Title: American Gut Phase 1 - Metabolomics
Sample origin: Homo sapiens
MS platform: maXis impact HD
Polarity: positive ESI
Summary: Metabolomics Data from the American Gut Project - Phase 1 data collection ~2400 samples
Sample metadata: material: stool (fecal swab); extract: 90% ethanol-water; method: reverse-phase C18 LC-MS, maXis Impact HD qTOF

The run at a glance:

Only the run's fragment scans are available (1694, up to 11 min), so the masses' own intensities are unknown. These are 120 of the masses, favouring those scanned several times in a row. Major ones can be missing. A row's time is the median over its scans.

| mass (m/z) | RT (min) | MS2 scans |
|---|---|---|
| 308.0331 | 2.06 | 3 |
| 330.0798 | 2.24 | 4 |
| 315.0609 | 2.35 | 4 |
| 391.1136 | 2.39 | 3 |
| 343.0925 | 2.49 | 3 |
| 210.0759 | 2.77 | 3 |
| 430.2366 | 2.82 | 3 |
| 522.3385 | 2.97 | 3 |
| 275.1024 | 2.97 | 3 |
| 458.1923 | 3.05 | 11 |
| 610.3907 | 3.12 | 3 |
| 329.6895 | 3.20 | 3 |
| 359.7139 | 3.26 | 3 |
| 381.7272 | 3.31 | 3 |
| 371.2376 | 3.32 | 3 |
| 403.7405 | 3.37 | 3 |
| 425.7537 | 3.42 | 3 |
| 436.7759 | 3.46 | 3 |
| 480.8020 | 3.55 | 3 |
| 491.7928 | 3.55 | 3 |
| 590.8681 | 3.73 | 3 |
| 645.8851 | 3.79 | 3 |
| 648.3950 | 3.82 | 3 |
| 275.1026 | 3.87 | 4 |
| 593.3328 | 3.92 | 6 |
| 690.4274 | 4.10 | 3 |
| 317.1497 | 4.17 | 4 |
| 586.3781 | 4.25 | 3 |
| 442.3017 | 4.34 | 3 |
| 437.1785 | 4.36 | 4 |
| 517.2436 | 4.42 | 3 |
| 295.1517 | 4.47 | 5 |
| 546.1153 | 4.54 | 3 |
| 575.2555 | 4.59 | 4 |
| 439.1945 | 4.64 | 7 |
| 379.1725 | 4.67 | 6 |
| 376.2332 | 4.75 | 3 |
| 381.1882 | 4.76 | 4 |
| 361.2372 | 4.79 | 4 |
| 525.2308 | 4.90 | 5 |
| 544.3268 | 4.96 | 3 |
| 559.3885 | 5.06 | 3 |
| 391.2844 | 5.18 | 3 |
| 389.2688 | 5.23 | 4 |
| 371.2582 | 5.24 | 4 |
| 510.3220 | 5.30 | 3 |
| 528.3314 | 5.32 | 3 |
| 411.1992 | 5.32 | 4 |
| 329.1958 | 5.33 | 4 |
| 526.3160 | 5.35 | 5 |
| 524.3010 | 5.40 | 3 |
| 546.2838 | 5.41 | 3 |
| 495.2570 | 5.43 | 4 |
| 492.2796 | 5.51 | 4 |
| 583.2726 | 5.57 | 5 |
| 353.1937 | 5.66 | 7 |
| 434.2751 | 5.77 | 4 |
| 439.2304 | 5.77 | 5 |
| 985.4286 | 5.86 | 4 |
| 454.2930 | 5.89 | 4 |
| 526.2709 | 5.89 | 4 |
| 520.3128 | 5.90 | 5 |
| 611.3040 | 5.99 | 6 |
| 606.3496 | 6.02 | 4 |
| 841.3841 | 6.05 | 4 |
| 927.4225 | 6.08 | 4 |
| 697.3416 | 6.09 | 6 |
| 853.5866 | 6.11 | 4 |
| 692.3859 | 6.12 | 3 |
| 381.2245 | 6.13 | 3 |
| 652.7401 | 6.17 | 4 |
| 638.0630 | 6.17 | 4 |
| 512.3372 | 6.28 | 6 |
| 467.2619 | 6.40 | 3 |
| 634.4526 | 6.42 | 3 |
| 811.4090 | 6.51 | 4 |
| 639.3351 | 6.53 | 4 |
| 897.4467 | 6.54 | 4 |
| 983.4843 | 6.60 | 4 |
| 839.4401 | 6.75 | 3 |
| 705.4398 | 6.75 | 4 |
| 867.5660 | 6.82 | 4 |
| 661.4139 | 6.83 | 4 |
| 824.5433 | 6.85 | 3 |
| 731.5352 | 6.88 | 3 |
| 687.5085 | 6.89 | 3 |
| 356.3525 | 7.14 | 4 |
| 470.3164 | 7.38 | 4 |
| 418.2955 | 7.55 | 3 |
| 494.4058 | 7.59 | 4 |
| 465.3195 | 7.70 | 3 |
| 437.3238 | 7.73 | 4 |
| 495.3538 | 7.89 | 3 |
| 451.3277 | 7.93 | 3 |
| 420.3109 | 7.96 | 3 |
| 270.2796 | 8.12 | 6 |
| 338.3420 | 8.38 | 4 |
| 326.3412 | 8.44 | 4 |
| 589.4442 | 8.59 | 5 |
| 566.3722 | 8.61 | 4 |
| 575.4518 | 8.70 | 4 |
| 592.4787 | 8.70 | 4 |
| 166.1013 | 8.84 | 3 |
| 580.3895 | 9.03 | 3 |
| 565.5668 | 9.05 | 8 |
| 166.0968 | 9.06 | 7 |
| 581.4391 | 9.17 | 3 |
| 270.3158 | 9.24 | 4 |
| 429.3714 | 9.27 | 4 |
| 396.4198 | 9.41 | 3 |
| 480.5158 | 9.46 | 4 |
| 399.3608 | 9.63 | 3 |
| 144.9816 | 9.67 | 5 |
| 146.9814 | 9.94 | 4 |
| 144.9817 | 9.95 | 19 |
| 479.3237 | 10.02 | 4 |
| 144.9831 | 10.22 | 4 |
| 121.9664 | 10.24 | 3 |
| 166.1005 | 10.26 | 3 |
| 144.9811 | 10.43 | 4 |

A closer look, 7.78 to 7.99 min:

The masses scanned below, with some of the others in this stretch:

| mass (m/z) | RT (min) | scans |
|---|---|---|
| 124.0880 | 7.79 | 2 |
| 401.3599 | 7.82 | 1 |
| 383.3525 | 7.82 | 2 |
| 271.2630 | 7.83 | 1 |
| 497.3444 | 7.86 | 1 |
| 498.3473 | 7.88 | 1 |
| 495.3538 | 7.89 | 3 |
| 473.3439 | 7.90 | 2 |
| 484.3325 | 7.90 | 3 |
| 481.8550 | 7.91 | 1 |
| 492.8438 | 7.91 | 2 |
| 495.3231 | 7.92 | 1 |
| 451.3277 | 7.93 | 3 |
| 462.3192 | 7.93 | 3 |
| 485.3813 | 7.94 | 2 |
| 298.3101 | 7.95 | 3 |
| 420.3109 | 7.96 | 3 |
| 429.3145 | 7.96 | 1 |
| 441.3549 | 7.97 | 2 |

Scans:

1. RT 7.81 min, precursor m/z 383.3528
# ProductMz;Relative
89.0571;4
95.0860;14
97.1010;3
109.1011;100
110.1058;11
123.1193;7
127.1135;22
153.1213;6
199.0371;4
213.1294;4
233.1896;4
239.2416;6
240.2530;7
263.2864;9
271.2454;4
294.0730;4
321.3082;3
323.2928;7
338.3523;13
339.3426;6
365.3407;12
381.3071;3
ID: Ion C24H47O3+, likely [M+H]+ of C24H46O3; structure open. Confidence 0.83.
Peaks:
  95.0860 C7H11+
  109.1011 C8H13+
  323.2928 C21H39O2+ loss of C3H8O
  365.3407 C24H45O2+ loss of H2O

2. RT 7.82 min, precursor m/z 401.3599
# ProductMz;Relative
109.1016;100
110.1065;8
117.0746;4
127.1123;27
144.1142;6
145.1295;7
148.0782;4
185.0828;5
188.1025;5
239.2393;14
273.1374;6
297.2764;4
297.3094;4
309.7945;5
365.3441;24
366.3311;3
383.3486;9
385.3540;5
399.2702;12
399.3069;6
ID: Tentative composition C24H49O4+. Another ion of the same compound would help confirm this. Confidence 0.77.
Peaks:
  109.1016 C8H13+
  127.1123 C8H15O+
  297.2764 C19H37O2+

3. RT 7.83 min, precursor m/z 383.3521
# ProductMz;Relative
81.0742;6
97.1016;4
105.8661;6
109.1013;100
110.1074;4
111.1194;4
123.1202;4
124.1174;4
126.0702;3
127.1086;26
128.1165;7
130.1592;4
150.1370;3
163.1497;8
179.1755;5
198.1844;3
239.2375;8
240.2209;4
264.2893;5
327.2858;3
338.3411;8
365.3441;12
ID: The ion is C24H47O3+. This scan alone may not settle the call. Confidence 0.95.
Peaks:
  97.1016 C7H13+
  109.1013 C8H13+
  239.2375 C16H31O+

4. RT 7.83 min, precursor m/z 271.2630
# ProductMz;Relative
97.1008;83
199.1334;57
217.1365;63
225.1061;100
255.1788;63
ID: Tentative composition C17H35O2+.

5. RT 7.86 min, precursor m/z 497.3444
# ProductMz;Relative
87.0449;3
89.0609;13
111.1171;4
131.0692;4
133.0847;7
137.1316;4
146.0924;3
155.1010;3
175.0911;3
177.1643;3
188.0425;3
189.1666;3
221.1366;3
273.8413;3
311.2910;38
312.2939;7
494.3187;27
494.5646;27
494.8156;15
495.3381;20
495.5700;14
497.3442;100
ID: Tentative composition C28H49O7+. This scan alone may not settle the call. Much of the strong signal is not assigned to this ion.

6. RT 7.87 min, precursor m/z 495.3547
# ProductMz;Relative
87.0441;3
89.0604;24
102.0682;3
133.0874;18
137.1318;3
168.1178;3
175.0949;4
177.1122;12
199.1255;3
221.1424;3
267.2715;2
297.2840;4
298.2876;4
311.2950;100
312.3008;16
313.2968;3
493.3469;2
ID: Tentative composition C24H52N2O6P+. This scan alone may not settle the call. Confidence 0.80.
Peaks:
  311.2950 C20H39O2+

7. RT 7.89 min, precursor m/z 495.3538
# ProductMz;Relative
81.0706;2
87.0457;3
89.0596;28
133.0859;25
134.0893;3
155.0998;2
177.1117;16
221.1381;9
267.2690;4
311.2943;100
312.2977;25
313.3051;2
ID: Tentative composition C24H52N2O6P+. This scan alone may not settle the call. Confidence 0.74.
Peaks:
  267.2690 C18H35O+
  311.2943 C20H39O2+

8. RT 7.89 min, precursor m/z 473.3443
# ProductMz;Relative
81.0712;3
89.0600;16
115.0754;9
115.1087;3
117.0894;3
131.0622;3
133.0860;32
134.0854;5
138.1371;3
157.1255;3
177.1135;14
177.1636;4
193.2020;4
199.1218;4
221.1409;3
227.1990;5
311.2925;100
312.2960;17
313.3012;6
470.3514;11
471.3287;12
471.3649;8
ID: Tentative composition C26H49O7+. This scan alone may not settle the call. Confidence 0.70.
Structure candidates for C26H48O7 [M+H]+, most likely first:
  2,2-dicyclohexyl-1,4,7,10,13,16,19-heptaoxacyclohenicosane, C1CCC(C2(C3CCCCC3)COCCOCCOCCOCCOCCOCCO2)CC1, p=24%
  something else, p=76%
Peaks:
  115.0754 C6H11O2+
  227.1990 C14H27O2+
  311.2925 C20H39O2+

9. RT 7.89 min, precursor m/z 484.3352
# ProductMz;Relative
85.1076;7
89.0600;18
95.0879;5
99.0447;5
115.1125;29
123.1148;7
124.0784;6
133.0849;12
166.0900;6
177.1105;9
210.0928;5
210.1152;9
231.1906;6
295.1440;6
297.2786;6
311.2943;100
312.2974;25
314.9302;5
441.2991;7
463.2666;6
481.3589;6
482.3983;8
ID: Low-mass fragments fit 115.1125 C7H15O+, 99.0447 C5H7O2+, 89.0600 C4H9O2+. Often a marker: 89.0600 (polyethylene glycol unit); isomers are possible.

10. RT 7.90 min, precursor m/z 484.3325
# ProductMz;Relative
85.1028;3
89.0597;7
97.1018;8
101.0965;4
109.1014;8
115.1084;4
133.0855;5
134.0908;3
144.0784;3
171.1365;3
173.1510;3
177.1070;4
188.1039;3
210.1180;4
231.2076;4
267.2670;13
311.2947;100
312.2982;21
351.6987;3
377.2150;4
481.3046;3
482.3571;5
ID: Low-mass fragments fit 109.1014 C8H13+, 97.1018 C7H13+, 89.0597 C4H9O2+.

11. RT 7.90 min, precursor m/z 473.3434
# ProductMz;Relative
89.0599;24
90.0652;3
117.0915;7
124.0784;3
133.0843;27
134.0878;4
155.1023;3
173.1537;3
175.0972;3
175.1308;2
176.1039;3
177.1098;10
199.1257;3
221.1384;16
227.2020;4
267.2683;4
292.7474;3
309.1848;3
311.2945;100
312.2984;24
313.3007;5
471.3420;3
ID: Low-mass fragments fit 117.0915 C6H13O2+, 89.0599 C4H9O2+. Often a marker: 89.0599 (polyethylene glycol unit); isomers are possible.

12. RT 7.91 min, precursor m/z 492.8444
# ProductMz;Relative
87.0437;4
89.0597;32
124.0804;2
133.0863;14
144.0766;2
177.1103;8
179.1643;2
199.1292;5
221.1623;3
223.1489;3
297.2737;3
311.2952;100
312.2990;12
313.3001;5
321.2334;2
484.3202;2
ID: Low-mass fragments fit 89.0597 C4H9O2+. Often a marker: 89.0597 (polyethylene glycol unit); isomers are possible.

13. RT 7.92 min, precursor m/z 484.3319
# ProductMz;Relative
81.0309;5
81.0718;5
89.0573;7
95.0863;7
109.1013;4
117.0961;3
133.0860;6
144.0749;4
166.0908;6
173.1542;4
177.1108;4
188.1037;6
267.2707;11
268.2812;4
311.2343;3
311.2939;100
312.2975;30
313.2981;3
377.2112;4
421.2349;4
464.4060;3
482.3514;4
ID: Low-mass fragments fit 95.0863 C7H11+.

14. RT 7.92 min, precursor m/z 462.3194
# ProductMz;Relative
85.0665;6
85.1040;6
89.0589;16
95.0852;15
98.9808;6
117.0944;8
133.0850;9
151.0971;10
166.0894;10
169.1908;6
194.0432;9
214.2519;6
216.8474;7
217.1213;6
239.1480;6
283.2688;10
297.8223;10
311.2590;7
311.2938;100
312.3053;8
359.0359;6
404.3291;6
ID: Tentative composition C27H44NO5+. This scan alone may not settle the call. Confidence 0.81.
Structure candidates for C27H40O5 [M+NH4]+, most likely first:
  Nummularogenin, CC1CCC2(OC1)OC1CC3C4CCC5CC(O)C(=O)CC5(C)C4CC(=O)C3(C)C1C2C, p=7%
  CC1CCC2(OC1)OC1CC3C4CCC5CC(O)CCC5(C)C4C(=O)C(=O)C3(C)C1C2C, p=6%
  Kammogenin, CC1CCC2(OC1)OC1CC3C4CC=C5CC(O)C(O)CC5(C)C4CC(=O)C3(C)C1C2C, p=5%
  CC1COC2(OC3CC4C5CCC6CC(O)CCC6(C)C5CC(=O)C4(C)C3C2C)C(=O)C1, p=3%
  something else, p=79%
Peaks:
  95.0852 C7H11+
  151.0971 C6H15O4+
  214.2519 C14H32N+
  217.1213 C14H17O2+
  311.2590 C19H35O3+
  311.2938 C20H39O2+

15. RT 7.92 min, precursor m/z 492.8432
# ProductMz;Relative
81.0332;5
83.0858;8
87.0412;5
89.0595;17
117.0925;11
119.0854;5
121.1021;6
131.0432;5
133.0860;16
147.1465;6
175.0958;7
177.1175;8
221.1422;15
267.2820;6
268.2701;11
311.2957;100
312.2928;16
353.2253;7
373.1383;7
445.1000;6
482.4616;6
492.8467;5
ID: Low-mass fragments fit 119.0854 C9H11+, 89.0595 C4H9O2+, 83.0858 C6H11+. Often a marker: 89.0595 (polyethylene glycol unit); isomers are possible.

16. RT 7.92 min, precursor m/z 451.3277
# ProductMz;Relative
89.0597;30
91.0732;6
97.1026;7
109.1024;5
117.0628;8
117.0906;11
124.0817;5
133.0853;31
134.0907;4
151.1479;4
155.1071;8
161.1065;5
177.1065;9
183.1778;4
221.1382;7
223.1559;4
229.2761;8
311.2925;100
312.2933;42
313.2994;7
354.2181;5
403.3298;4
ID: Low-mass fragments fit 161.1065 C10H13N2+, 155.1071 C9H15O2+, 89.0597 C4H9O2+. Often a marker: 89.0597 (polyethylene glycol unit); isomers are possible.

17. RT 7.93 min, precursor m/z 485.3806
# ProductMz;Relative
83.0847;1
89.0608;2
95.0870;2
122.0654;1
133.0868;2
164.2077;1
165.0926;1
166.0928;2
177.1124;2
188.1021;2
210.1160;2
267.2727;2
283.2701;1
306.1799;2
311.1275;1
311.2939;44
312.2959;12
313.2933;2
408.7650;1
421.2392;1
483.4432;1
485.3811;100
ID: Tentative composition C28H53O6+. This scan alone may not settle the call. Confidence 0.81.
Structure candidates for C28H52O6 [M+H]+, most likely first:
  C=C(C)C(=O)OCCOCCOCCOC(=O)CCCCCCCCCCCCCCCCC, p=15%
  something else, p=85%
Peaks:
  311.2939 C20H39O2+
  485.3811 precursor

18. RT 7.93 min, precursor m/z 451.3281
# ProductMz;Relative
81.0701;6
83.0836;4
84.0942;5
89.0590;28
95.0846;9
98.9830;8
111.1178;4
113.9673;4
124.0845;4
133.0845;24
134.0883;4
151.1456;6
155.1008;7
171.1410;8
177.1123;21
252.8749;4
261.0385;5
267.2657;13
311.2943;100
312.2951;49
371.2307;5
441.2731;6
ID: Low-mass fragments fit 95.0846 C7H11+, 89.0590 C4H9O2+, 81.0701 C6H9+. Often a marker: 89.0590 (polyethylene glycol unit); isomers are possible.

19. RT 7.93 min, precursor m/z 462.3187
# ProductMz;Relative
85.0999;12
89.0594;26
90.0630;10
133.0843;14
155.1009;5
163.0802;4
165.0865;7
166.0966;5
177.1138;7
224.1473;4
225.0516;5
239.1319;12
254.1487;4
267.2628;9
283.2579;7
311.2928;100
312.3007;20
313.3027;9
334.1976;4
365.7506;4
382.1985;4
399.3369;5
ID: Tentative composition C27H44NO5+. This scan alone may not settle the call. Confidence 0.86.
Peaks:
  311.2928 C20H39O2+

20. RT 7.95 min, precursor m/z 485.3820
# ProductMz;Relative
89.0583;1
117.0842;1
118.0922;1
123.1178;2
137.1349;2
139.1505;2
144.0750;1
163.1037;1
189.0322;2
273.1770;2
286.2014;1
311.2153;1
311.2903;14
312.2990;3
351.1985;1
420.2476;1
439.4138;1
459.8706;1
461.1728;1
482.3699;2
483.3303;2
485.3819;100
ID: Tentative composition C28H53O6+. This scan alone may not settle the call.

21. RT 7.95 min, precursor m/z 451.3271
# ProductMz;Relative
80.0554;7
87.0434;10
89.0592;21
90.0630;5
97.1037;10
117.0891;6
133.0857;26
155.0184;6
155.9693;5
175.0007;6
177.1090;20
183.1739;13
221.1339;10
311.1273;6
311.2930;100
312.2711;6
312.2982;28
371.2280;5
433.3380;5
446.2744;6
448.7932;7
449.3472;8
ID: Low-mass fragments fit 89.0592 C4H9O2+, 87.0434 C4H7O2+. Often a marker: 89.0592 (polyethylene glycol unit); isomers are possible.

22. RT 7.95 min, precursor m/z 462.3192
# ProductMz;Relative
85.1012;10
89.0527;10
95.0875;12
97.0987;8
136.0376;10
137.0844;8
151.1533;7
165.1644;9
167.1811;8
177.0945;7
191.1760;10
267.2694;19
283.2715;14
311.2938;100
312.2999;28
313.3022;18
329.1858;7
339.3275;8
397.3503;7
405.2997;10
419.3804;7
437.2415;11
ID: Tentative composition C27H44NO5+. This scan alone may not settle the call. Confidence 0.81.
Peaks:
  85.1012 C6H13+
  165.1644 C12H21+
  267.2694 C18H35O+
  311.2938 C20H39O2+
  405.2997 C25H41O4+ loss of C2H3NO

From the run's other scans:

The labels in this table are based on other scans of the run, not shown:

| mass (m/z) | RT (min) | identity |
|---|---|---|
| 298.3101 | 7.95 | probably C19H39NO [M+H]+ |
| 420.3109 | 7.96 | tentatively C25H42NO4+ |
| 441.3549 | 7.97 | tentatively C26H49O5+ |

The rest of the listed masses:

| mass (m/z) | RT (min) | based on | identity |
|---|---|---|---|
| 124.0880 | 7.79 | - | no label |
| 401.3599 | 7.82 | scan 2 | tentatively C24H49O4+ |
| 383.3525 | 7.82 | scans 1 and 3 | probably C24H46O3 [M+H]+ |
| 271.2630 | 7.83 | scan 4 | tentatively C17H35O2+ |
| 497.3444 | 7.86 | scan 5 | tentatively C28H49O7+ (the spectrum may be mixed) |
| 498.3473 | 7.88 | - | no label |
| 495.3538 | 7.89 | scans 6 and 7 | tentatively C24H52N2O6P+ |
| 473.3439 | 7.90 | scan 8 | tentatively C26H49O7+ |
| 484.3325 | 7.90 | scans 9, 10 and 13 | no label |
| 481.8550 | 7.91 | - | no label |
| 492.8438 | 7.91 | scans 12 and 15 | no label |
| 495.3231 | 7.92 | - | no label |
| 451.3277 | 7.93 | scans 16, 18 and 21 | no label |
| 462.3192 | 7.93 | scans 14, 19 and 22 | tentatively C27H44NO5+ |
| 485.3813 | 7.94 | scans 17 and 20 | tentatively C28H53O6+ |
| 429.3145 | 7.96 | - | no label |